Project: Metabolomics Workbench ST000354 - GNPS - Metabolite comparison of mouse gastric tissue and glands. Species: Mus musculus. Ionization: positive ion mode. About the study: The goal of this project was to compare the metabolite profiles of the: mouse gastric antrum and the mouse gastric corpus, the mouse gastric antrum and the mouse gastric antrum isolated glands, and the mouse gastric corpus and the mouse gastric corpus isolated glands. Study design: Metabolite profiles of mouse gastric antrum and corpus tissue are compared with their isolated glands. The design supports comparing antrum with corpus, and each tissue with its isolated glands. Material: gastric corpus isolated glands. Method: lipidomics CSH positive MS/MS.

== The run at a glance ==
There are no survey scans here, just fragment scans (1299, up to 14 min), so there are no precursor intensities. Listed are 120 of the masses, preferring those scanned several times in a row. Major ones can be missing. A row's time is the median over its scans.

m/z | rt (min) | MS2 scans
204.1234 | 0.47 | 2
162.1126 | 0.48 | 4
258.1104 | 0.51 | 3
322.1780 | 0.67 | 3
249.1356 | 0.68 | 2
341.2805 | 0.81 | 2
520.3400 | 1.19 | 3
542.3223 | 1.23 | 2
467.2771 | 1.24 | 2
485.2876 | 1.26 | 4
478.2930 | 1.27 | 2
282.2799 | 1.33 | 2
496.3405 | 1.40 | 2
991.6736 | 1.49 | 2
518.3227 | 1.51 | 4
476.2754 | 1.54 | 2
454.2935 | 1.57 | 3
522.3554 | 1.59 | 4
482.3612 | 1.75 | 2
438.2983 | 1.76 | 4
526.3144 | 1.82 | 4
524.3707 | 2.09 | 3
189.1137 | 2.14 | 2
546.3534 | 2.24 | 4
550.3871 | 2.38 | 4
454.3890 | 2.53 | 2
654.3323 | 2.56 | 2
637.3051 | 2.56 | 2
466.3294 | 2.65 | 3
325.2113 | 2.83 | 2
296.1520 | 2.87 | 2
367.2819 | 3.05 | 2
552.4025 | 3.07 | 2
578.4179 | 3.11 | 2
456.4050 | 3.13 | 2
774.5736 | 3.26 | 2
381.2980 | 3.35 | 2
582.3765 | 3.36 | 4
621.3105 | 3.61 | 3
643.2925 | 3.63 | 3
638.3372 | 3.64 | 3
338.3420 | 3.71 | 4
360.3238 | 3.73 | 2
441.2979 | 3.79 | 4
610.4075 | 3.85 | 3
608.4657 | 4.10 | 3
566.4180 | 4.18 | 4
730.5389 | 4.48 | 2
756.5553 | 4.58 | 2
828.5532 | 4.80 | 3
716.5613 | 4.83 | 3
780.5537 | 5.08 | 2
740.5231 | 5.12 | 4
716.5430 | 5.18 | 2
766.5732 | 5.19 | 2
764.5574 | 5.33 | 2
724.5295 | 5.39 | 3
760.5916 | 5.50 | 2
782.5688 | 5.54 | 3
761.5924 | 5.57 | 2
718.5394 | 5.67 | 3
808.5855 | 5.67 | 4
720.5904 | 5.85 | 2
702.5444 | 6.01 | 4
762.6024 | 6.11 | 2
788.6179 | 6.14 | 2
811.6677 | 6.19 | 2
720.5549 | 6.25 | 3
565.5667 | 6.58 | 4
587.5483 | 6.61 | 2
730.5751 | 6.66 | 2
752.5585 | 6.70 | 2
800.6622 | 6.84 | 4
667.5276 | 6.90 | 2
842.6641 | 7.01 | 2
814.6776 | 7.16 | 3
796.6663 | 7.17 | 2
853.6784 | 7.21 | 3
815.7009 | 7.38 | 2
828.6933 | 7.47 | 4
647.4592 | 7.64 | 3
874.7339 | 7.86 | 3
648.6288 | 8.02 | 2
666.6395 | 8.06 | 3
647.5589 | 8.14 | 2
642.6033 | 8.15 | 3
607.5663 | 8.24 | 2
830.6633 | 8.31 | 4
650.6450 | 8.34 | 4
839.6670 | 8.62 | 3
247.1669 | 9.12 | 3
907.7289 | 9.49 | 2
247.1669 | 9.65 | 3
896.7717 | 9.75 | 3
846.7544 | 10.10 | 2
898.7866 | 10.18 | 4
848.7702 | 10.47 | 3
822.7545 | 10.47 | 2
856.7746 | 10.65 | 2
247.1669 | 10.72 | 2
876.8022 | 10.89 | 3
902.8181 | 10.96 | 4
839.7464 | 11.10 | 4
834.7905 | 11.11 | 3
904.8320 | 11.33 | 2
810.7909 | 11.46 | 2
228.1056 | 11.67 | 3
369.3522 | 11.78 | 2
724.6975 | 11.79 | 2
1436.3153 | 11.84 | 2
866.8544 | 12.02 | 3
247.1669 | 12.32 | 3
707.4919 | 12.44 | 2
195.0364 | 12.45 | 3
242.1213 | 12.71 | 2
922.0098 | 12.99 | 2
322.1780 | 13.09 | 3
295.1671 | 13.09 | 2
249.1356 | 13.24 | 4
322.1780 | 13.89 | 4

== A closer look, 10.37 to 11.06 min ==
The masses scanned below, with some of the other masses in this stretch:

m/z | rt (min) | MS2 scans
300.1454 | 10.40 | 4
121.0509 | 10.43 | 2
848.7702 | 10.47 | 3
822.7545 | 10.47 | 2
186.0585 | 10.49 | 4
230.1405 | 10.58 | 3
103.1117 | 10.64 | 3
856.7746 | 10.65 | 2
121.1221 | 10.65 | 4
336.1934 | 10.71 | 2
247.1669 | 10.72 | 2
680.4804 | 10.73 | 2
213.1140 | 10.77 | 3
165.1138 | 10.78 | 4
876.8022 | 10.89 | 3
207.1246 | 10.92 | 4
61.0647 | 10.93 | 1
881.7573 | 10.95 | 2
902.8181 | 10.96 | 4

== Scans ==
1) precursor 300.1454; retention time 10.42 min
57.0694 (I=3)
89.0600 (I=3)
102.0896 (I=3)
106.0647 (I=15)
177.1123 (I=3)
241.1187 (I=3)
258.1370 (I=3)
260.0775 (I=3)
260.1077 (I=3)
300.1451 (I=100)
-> By mass alone: 106.0647 C7H8N+, 89.0600 C4H9O2+, 57.0694 C4H9+. Possible markers: 89.0600 (polyethylene glycol unit).

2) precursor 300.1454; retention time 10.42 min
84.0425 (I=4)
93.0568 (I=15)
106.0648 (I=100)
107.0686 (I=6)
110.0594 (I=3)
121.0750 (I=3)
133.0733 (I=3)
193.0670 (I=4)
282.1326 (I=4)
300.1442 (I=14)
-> Best ion formula, uncertain: C15H18N5O2+. Confidence 0.53.
Assigned peaks: 93.0568 C6H7N+•; 106.0648 C7H8N+; 300.1442 precursor

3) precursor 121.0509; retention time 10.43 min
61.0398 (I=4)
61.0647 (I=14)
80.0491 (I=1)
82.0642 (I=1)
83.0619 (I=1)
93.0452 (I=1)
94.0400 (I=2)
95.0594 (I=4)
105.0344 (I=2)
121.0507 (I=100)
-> Best ion formula, uncertain: C5H5N4+.

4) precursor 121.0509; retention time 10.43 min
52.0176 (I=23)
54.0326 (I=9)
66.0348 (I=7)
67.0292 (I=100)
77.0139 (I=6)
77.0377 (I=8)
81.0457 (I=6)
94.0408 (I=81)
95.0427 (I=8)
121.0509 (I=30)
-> Likely formula C5H4N4 ([M+H]+, ion C5H5N4+). The call may need more than this one scan. Confidence 0.70.
Assigned peaks: 52.0176 C3H2N+ loss of C2H3N3; 67.0292 C3H3N2+ loss of C2H2N2; 77.0139 C4HN2+ loss of CH4N2; 94.0408 C4H4N3+ loss of HCN; 121.0509 precursor
Structure candidates for C5H4N4 [M+H]+, most likely first: Purine, c1ncc2nc[nH]c2n1, p=40%; 2,4,7,8-tetrazabicyclo[4.2.1]nona-1(8),2,4,6(9)-tetraene, C1=NC=Nc2cc1[nH]n2, p=8%; 2-(1H-azirin-2-yl)-1,3,5-triazine, C1=C(c2ncncn2)N1, p=3%; other, p=49%

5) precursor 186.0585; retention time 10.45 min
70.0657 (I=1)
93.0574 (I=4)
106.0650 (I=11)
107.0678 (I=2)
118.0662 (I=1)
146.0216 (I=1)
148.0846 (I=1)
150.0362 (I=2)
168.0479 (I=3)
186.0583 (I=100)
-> Best ion formula, uncertain: C8H12NO2S+. Confidence 0.62.
Assigned peaks: 70.0657 C4H8N+; 93.0574 C6H7N+•; 106.0650 C7H8N+ loss of CH4O2S; 150.0362 C8H8NS+ loss of 2 H2O; 168.0479 C8H10NOS+ loss of H2O; 186.0583 precursor

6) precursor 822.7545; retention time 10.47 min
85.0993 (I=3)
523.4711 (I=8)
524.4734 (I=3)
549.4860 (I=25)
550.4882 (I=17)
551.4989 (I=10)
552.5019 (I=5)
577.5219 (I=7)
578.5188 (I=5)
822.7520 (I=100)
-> Lipid: TG 48:1 (C51H96O6, [M+NH4]+).
Assigned peaks: 523.4711 C33H63O4+; 549.4860 C35H65O4+; 822.7520 precursor

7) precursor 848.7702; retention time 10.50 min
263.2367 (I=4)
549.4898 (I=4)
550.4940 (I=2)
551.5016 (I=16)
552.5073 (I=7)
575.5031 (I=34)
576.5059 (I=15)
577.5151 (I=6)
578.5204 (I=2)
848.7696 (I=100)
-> Level 3: TG 50:2 | C53H98O6 | [M+NH4]+.
Assigned peaks: 263.2367 C18H31O+; 551.5016 C35H67O4+; 575.5031 C37H67O4+; 848.7696 precursor

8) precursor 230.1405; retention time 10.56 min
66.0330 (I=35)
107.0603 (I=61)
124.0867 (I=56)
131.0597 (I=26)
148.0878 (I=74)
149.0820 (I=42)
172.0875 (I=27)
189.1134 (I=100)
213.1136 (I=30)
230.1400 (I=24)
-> Best ion formula, uncertain: C12H16N5+. This scan alone may not settle the call. Confidence 0.70.
Assigned peaks: 66.0330 C4H4N+; 107.0603 C6H7N2+; 124.0867 C6H10N3+; 131.0597 C8H7N2+ loss of C4H9N3; 148.0878 C8H10N3+ loss of C4H6N2; 149.0820 C7H9N4+ loss of C5H7N; 172.0875 C10H10N3+ loss of C2H6N2; 189.1134 C10H13N4+ loss of C2H3N; 213.1136 C12H13N4+ loss of NH3; 230.1400 precursor

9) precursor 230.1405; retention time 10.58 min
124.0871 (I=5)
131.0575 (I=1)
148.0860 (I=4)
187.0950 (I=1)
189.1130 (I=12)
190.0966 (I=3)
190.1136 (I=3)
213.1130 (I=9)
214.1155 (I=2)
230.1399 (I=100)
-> Best ion formula, uncertain: C12H16N5+. This scan alone may not settle the call. Confidence 0.70.
Assigned peaks: 124.0871 C6H10N3+; 148.0860 C8H10N3+ loss of C4H6N2; 189.1130 C10H13N4+ loss of C2H3N; 213.1130 C12H13N4+ loss of NH3; 230.1399 precursor

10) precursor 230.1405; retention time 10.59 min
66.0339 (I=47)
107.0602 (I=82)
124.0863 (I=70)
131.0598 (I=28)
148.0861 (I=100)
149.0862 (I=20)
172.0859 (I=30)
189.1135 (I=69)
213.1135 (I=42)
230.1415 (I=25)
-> Best ion formula, uncertain: C12H16N5+. Confidence 0.72.
Assigned peaks: 66.0339 C4H4N+; 107.0602 C6H7N2+; 124.0863 C6H10N3+; 131.0598 C8H7N2+ loss of C4H9N3; 148.0861 C8H10N3+ loss of C4H6N2; 172.0859 C10H10N3+ loss of C2H6N2; 189.1135 C10H13N4+ loss of C2H3N; 213.1135 C12H13N4+ loss of NH3; 230.1415 precursor

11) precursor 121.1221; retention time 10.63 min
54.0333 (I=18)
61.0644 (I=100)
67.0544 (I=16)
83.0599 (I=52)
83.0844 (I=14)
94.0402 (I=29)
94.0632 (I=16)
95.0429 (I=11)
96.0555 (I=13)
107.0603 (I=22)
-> Possibly a dimer of the ion at 61.0644. By mass alone: 61.0644 C3H9O+.

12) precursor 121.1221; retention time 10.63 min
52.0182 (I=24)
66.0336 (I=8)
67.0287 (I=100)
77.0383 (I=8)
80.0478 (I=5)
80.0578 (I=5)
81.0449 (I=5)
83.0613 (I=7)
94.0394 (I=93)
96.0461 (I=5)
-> No annotation.

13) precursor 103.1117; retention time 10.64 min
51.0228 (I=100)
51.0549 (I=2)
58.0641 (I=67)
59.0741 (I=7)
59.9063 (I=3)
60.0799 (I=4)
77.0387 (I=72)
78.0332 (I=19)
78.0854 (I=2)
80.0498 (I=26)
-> Unknown.

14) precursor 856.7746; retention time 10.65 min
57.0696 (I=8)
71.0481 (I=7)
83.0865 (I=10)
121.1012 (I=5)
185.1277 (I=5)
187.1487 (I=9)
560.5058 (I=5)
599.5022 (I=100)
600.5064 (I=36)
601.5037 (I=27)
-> Best ion formula, uncertain: C55H102NO5+. The call may need more than this one scan. Confidence 0.62.
Assigned peaks: 57.0696 C4H9+; 71.0481 C4H7O+; 121.1012 C9H13+; 187.1487 C14H19+; 599.5022 C39H67O4+; 601.5037 C38H67NO4+•

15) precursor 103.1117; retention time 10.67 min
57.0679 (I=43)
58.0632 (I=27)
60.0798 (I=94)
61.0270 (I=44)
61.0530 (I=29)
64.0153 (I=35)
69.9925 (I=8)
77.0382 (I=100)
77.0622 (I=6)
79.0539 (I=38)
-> No annotation.

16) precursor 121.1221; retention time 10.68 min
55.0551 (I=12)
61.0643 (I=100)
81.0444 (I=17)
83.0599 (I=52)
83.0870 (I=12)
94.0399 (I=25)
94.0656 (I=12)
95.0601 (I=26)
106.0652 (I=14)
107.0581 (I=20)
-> Possibly a dimer of the ion at 61.0643. By mass alone: 61.0643 C3H9O+.

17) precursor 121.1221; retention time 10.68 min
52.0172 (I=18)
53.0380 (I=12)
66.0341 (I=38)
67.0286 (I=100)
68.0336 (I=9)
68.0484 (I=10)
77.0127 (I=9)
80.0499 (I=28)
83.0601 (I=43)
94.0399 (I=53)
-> Unknown.

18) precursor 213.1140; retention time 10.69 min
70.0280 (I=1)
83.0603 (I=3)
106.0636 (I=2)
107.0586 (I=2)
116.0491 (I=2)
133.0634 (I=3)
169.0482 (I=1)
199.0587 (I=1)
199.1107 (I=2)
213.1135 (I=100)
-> Best ion formula, uncertain: C12H13N4+. Another ion of the same compound would help confirm this.

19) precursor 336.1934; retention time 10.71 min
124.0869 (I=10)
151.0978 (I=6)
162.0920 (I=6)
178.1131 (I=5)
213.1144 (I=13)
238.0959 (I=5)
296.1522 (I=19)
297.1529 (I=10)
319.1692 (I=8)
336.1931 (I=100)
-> By mass alone: 151.0978 C7H11N4+, 124.0869 C6H10N3+.

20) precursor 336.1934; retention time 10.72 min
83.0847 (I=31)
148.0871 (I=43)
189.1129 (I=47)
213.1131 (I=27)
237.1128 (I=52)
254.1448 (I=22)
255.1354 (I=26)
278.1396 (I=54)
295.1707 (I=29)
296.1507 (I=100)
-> By mass alone: 148.0871 C8H10N3+.

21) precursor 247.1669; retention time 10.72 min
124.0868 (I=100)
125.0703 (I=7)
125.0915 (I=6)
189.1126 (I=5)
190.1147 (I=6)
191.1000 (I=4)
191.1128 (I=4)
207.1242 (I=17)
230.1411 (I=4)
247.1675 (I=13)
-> Composition C12H19N6+; not identified further. This scan alone may not settle the call. Confidence 0.92.
Assigned peaks: 124.0868 C6H10N3+; 189.1126 C10H13N4+ loss of C2H6N2; 247.1675 precursor

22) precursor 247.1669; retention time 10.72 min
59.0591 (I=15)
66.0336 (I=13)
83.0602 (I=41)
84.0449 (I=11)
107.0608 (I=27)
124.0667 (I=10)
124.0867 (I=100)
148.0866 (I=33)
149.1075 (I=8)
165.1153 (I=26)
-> Best ion formula, uncertain: C12H19N6+. Confidence 0.66.
Assigned peaks: 66.0336 C4H4N+; 83.0602 C4H7N2+; 107.0608 C6H7N2+; 124.0867 C6H10N3+; 148.0866 C8H10N3+ loss of C4H9N3; 149.1075 C9H13N2+ loss of C3H6N4

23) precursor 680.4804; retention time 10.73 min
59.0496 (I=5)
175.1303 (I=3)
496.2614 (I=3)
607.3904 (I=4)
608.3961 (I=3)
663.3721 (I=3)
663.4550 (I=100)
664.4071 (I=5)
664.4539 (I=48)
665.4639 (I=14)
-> Likely Tris(2,4-di-tert-butylphenyl)phosphate, CC(C)(C)c1ccc(OP(=O)(Oc2ccc(C(C)(C)C)cc2C(C)(C)C)Oc2ccc(C(C)(C)C)cc2C(C)(C)C)c(C(C)(C)C)c1 (C42H63O4P, [M+NH4]+). Confidence 0.75. Class: Organic phosphoric acids and derivatives. This scan alone may not settle the call.
Assigned peaks: 59.0496 C3H7O+; 663.4550 C42H64O4P+ loss of NH3
Structure candidates for C42H63O4P [M+NH4]+, most likely first: Tris(2,4-di-tert-butylphenyl)phosphate, CC(C)(C)c1ccc(OP(=O)(Oc2ccc(C(C)(C)C)cc2C(C)(C)C)Oc2ccc(C(C)(C)C)cc2C(C)(C)C)c(C(C)(C)C)c1, p=75%; other, p=25%

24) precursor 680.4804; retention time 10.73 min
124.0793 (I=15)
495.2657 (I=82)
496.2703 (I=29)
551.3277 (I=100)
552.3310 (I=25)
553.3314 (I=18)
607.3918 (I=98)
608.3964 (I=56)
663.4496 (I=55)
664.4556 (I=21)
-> Likely Tris(2,4-di-tert-butylphenyl)phosphate, CC(C)(C)c1ccc(OP(=O)(Oc2ccc(C(C)(C)C)cc2C(C)(C)C)Oc2ccc(C(C)(C)C)cc2C(C)(C)C)c(C(C)(C)C)c1 or a close isomer (C42H63O4P, [M+NH4]+). Confidence 0.84.
Assigned peaks: 495.2657 C30H40O4P+; 551.3277 C34H48O4P+; 607.3918 C38H56O4P+ loss of C4H11N; 608.3964 C38H57O4P+•
Structure candidates for C42H63O4P [M+NH4]+, most likely first: Tris(2,4-di-tert-butylphenyl)phosphate, CC(C)(C)c1ccc(OP(=O)(Oc2ccc(C(C)(C)C)cc2C(C)(C)C)Oc2ccc(C(C)(C)C)cc2C(C)(C)C)c(C(C)(C)C)c1, p=39%; other, p=61%

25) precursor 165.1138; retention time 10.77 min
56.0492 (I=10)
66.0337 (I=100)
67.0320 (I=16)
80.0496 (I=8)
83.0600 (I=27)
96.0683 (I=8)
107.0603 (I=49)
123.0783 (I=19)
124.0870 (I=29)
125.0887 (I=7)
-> Likely formula C8H12N4 ([M+H]+, ion C8H13N4+). Confidence 0.86.
Assigned peaks: 56.0492 C3H6N+; 66.0337 C4H4N+ loss of C4H9N3; 80.0496 C5H6N+ loss of C3H7N3; 83.0600 C4H7N2+ loss of C4H6N2; 107.0603 C6H7N2+ loss of C2H6N2; 123.0783 C6H9N3+•; 124.0870 C6H10N3+ loss of C2H3N

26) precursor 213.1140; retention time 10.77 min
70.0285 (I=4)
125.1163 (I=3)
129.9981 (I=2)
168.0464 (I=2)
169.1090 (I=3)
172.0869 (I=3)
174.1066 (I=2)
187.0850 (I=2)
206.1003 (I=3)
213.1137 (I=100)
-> Best ion formula, uncertain: C12H13N4+. Another ion of the same compound would help confirm this.

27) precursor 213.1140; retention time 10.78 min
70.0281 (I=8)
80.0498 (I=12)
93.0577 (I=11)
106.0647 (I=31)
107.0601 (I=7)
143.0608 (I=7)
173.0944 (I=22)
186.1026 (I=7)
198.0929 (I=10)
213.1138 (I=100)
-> Best ion formula, uncertain: C12H13N4+. Another ion of the same compound would help confirm this. Confidence 0.59.
Assigned peaks: 80.0498 C5H6N+; 93.0577 C6H7N+•; 106.0647 C7H8N+; 107.0601 C6H7N2+; 143.0608 C9H7N2+ loss of C3H6N2; 173.0944 C10H11N3+•; 186.1026 C11H12N3+ loss of HCN; 213.1138 precursor

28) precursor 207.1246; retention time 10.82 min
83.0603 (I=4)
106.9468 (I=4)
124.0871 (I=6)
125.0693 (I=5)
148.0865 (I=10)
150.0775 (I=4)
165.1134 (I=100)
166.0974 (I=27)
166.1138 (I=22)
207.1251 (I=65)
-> Likely formula C10H14N4O ([M+H]+, ion C10H15N4O+). Confidence 0.79.
Assigned peaks: 83.0603 C4H7N2+; 124.0871 C6H10N3+ loss of C4H5NO; 148.0865 C8H10N3+ loss of C2H5NO; 165.1134 C8H13N4+ loss of C2H2O; 166.0974 C8H12N3O+ loss of C2H3N; 207.1251 precursor

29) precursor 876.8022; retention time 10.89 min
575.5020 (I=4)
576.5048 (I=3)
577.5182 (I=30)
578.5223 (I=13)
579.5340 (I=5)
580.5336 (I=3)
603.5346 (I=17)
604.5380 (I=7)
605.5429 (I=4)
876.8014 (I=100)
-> triacylglycerol; TG 52:2; C55H102O6; [M+NH4]+.
Assigned peaks: 575.5020 C37H67O4+; 577.5182 C37H69O4+; 579.5340 C37H71O4+; 603.5346 C39H71O4+; 876.8014 precursor

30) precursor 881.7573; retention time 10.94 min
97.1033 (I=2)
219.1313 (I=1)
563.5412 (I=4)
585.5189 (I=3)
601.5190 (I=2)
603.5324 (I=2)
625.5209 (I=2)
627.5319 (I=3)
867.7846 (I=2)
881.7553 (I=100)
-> Appears at about the same time as scan 29, and the two masses fit one molecule, C55H102O6, as [M+NH4]+ there and [M+Na]+ here. Going by this scan only: Best ion formula, uncertain: C57H101O6+. This scan alone may not settle the call.

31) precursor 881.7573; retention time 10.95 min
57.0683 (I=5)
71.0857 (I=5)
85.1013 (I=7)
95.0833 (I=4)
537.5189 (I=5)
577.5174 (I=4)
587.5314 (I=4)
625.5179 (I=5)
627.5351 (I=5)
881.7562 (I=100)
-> Elutes with scan 29, and the two masses fit one molecule, C55H102O6, as [M+NH4]+ there and [M+Na]+ here. Going by this scan only: Best ion formula, uncertain: C57H101O6+. This scan alone may not settle the call.

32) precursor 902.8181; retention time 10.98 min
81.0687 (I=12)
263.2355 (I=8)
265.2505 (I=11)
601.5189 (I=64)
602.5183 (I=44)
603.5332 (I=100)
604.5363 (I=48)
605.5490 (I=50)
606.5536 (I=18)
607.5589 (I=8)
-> Level 3: TG 54:3 | C57H104O6 | [M+NH4]+.
Assigned peaks: 601.5189 C39H69O4+; 603.5332 C39H71O4+; 605.5490 C39H73O4+

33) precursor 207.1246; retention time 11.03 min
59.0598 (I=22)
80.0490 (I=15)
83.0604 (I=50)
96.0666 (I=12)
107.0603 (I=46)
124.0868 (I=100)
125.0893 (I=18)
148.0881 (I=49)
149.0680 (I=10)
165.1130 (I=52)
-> Likely formula C10H14N4O ([M+H]+, ion C10H15N4O+). Confidence 0.80.
Assigned peaks: 59.0598 C2H7N2+; 80.0490 C5H6N+; 83.0604 C4H7N2+; 107.0603 C6H7N2+; 124.0868 C6H10N3+ loss of C4H5NO; 165.1130 C8H13N4+ loss of C2H2O

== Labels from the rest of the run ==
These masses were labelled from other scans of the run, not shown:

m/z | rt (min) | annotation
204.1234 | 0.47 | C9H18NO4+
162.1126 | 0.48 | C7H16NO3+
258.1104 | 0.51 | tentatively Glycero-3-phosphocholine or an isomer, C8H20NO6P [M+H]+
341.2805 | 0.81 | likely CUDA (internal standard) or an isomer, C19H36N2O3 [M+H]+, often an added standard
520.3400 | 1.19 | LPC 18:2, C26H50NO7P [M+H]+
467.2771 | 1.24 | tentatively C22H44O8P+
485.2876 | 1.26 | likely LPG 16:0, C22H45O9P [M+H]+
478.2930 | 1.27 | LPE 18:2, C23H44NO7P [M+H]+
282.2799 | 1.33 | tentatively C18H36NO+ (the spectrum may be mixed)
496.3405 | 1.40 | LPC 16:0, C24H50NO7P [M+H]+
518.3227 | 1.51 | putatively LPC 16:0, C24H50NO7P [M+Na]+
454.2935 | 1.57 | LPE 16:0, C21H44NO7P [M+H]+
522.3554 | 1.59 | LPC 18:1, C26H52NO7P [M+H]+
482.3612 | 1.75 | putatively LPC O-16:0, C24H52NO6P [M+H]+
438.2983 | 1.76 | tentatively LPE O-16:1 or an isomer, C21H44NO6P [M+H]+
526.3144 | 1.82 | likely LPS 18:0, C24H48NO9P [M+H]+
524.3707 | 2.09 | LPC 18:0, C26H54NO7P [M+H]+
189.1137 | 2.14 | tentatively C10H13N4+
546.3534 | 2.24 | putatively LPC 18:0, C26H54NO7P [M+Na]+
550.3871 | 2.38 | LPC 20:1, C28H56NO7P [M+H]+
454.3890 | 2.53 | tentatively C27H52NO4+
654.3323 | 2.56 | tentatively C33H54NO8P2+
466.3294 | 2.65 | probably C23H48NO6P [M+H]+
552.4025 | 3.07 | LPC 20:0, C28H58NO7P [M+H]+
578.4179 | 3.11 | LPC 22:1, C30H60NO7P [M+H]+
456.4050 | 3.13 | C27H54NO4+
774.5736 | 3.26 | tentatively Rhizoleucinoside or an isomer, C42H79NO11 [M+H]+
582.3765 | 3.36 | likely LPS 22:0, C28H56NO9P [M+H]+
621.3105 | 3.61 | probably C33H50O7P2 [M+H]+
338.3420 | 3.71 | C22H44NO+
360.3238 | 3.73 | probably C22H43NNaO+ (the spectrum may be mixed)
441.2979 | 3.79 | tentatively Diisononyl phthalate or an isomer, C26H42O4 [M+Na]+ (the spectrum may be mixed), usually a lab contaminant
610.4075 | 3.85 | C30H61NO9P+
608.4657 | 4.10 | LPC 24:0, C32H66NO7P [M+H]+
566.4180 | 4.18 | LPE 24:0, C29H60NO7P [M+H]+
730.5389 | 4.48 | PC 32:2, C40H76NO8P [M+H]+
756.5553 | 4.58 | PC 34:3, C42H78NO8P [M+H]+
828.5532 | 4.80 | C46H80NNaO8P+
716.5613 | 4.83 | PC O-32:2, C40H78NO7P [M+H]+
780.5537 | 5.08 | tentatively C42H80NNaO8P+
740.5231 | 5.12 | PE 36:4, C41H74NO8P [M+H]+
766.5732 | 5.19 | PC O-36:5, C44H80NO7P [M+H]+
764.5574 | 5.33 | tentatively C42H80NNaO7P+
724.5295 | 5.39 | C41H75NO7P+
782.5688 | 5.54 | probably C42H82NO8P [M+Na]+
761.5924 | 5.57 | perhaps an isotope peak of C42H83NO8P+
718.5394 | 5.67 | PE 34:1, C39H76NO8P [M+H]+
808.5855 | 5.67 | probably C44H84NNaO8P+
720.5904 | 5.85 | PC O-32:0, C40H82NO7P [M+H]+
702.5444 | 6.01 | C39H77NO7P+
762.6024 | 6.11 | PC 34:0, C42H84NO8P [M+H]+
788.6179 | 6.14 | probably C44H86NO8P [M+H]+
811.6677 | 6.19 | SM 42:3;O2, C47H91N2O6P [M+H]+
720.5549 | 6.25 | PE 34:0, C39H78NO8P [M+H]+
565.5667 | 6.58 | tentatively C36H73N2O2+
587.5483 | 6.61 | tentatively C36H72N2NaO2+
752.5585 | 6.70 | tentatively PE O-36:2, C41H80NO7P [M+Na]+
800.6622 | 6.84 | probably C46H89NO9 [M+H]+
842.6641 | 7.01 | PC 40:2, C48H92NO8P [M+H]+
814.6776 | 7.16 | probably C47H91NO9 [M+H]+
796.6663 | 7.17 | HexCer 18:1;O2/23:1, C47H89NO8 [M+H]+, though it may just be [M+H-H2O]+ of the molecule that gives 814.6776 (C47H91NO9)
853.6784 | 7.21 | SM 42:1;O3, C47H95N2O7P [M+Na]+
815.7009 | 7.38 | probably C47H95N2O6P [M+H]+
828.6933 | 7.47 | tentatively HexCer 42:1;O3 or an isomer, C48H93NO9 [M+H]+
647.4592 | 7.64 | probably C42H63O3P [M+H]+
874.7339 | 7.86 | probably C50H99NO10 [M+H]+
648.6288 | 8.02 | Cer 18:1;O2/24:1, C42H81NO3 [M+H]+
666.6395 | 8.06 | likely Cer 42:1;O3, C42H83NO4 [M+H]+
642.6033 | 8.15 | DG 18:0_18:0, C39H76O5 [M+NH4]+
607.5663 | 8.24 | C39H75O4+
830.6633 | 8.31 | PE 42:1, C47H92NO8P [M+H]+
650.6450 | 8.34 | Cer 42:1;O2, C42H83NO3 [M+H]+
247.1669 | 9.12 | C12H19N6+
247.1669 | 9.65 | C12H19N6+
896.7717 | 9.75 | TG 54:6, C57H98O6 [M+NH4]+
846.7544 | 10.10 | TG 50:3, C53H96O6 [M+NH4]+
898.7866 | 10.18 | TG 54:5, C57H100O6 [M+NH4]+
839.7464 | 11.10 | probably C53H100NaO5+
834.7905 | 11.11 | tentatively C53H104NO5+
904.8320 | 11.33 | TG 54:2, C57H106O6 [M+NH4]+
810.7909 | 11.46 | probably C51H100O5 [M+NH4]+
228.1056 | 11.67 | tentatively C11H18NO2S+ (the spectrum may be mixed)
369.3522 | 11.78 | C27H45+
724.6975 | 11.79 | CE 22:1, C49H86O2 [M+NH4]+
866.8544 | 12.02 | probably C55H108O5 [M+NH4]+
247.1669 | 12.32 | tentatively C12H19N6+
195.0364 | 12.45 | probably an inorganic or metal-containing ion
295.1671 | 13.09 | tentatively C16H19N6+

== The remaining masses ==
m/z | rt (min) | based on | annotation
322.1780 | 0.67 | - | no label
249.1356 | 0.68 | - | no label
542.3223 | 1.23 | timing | probably [M+Na]+ of the molecule that gives 520.3400 (LPC 18:2)
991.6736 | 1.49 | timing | probably [2M+H]+ of the molecule that gives 518.3227 (putatively LPC 16:0)
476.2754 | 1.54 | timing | probably [M+Na]+ of the molecule that gives 454.2935 (LPE 16:0)
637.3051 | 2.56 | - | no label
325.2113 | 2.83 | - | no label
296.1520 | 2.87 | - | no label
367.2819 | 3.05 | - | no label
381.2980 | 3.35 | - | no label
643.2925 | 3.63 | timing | probably [M+Na]+ of the molecule that gives 621.3105 (C33H50O7P2)
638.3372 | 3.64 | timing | probably [M+NH4]+ of the molecule that gives 621.3105 (C33H50O7P2)
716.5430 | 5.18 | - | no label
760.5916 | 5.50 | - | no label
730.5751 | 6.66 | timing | probably [M+H]+ of the molecule that gives 752.5585 (tentatively PE O-36:2)
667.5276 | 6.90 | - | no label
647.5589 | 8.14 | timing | probably [M+Na]+ of the molecule that gives 642.6033 (DG 18:0_18:0)
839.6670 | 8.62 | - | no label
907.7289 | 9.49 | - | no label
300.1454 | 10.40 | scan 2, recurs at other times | tentatively C15H18N5O2+ (perhaps background, or a peak's tail)
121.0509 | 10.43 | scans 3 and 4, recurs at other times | probably C5H4N4 [M+H]+ (perhaps background, or a peak's tail)
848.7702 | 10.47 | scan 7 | TG 50:2, C53H98O6 [M+NH4]+
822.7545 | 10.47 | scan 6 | TG 48:1, C51H96O6 [M+NH4]+
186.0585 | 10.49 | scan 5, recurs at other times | tentatively C8H12NO2S+ (perhaps background, or a peak's tail)
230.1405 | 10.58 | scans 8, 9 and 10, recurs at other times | tentatively C12H16N5+ (perhaps background, or a peak's tail)
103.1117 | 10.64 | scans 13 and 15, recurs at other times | no label (perhaps background, or a peak's tail)
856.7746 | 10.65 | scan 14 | tentatively C55H102NO5+
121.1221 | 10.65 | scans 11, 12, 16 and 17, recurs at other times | no label (perhaps background, or a peak's tail)
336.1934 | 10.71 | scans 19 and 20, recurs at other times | no label (perhaps background, or a peak's tail)
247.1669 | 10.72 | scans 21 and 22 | probably C12H19N6+
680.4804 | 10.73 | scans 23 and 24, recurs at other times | likely Tris(2,4-di-tert-butylphenyl)phosphate, C42H63O4P [M+NH4]+, usually a lab contaminant (perhaps background, or a peak's tail)
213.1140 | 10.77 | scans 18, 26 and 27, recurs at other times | tentatively C12H13N4+ (perhaps background, or a peak's tail)
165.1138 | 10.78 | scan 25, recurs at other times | probably C8H12N4 [M+H]+ (perhaps background, or a peak's tail)
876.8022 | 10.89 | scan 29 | TG 52:2, C55H102O6 [M+NH4]+
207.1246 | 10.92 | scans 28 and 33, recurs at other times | probably C10H14N4O [M+H]+ (perhaps background, or a peak's tail)
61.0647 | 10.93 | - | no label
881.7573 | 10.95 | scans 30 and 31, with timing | tentatively C57H101O6+, though it may just be [M+Na]+ of the molecule that gives 876.8022 (TG 52:2)
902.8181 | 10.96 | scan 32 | TG 54:3, C57H104O6 [M+NH4]+
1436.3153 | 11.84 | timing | probably [2M+Na]+ of the molecule that gives 724.6975 (CE 22:1)
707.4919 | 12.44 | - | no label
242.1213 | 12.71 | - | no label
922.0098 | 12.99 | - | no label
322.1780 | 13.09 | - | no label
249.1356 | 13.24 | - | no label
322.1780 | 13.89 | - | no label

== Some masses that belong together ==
- At 1.19 min, 2 masses probably come from one molecule, LPC 18:2 (C26H50NO7P): 520.3400 [M+H]+ and 542.3223 [M+Na]+.
- At 1.51 min, 2 masses probably come from one molecule, putatively LPC 16:0 (C24H50NO7P): 518.3227 [M+Na]+ and 991.6736 [2M+H]+.
- At 1.57 min, 2 masses probably come from one molecule, LPE 16:0 (C21H44NO7P): 454.2935 [M+H]+ and 476.2754 [M+Na]+.
- At 3.61 min, 3 masses probably come from one molecule, C33H50O7P2: 621.3105 [M+H]+, 643.2925 [M+Na]+ and 638.3372 [M+NH4]+.
- At 6.70 min, 2 masses probably come from one molecule, tentatively PE O-36:2 (C41H80NO7P): 752.5585 [M+Na]+ and 730.5751 [M+H]+.
- At 8.15 min, 2 masses probably come from one molecule, DG 18:0_18:0 (C39H76O5): 642.6033 [M+NH4]+ and 647.5589 [M+Na]+.
- At 11.79 min, 2 masses probably come from one molecule, CE 22:1 (C49H86O2): 724.6975 [M+NH4]+ and 1436.3153 [2M+Na]+.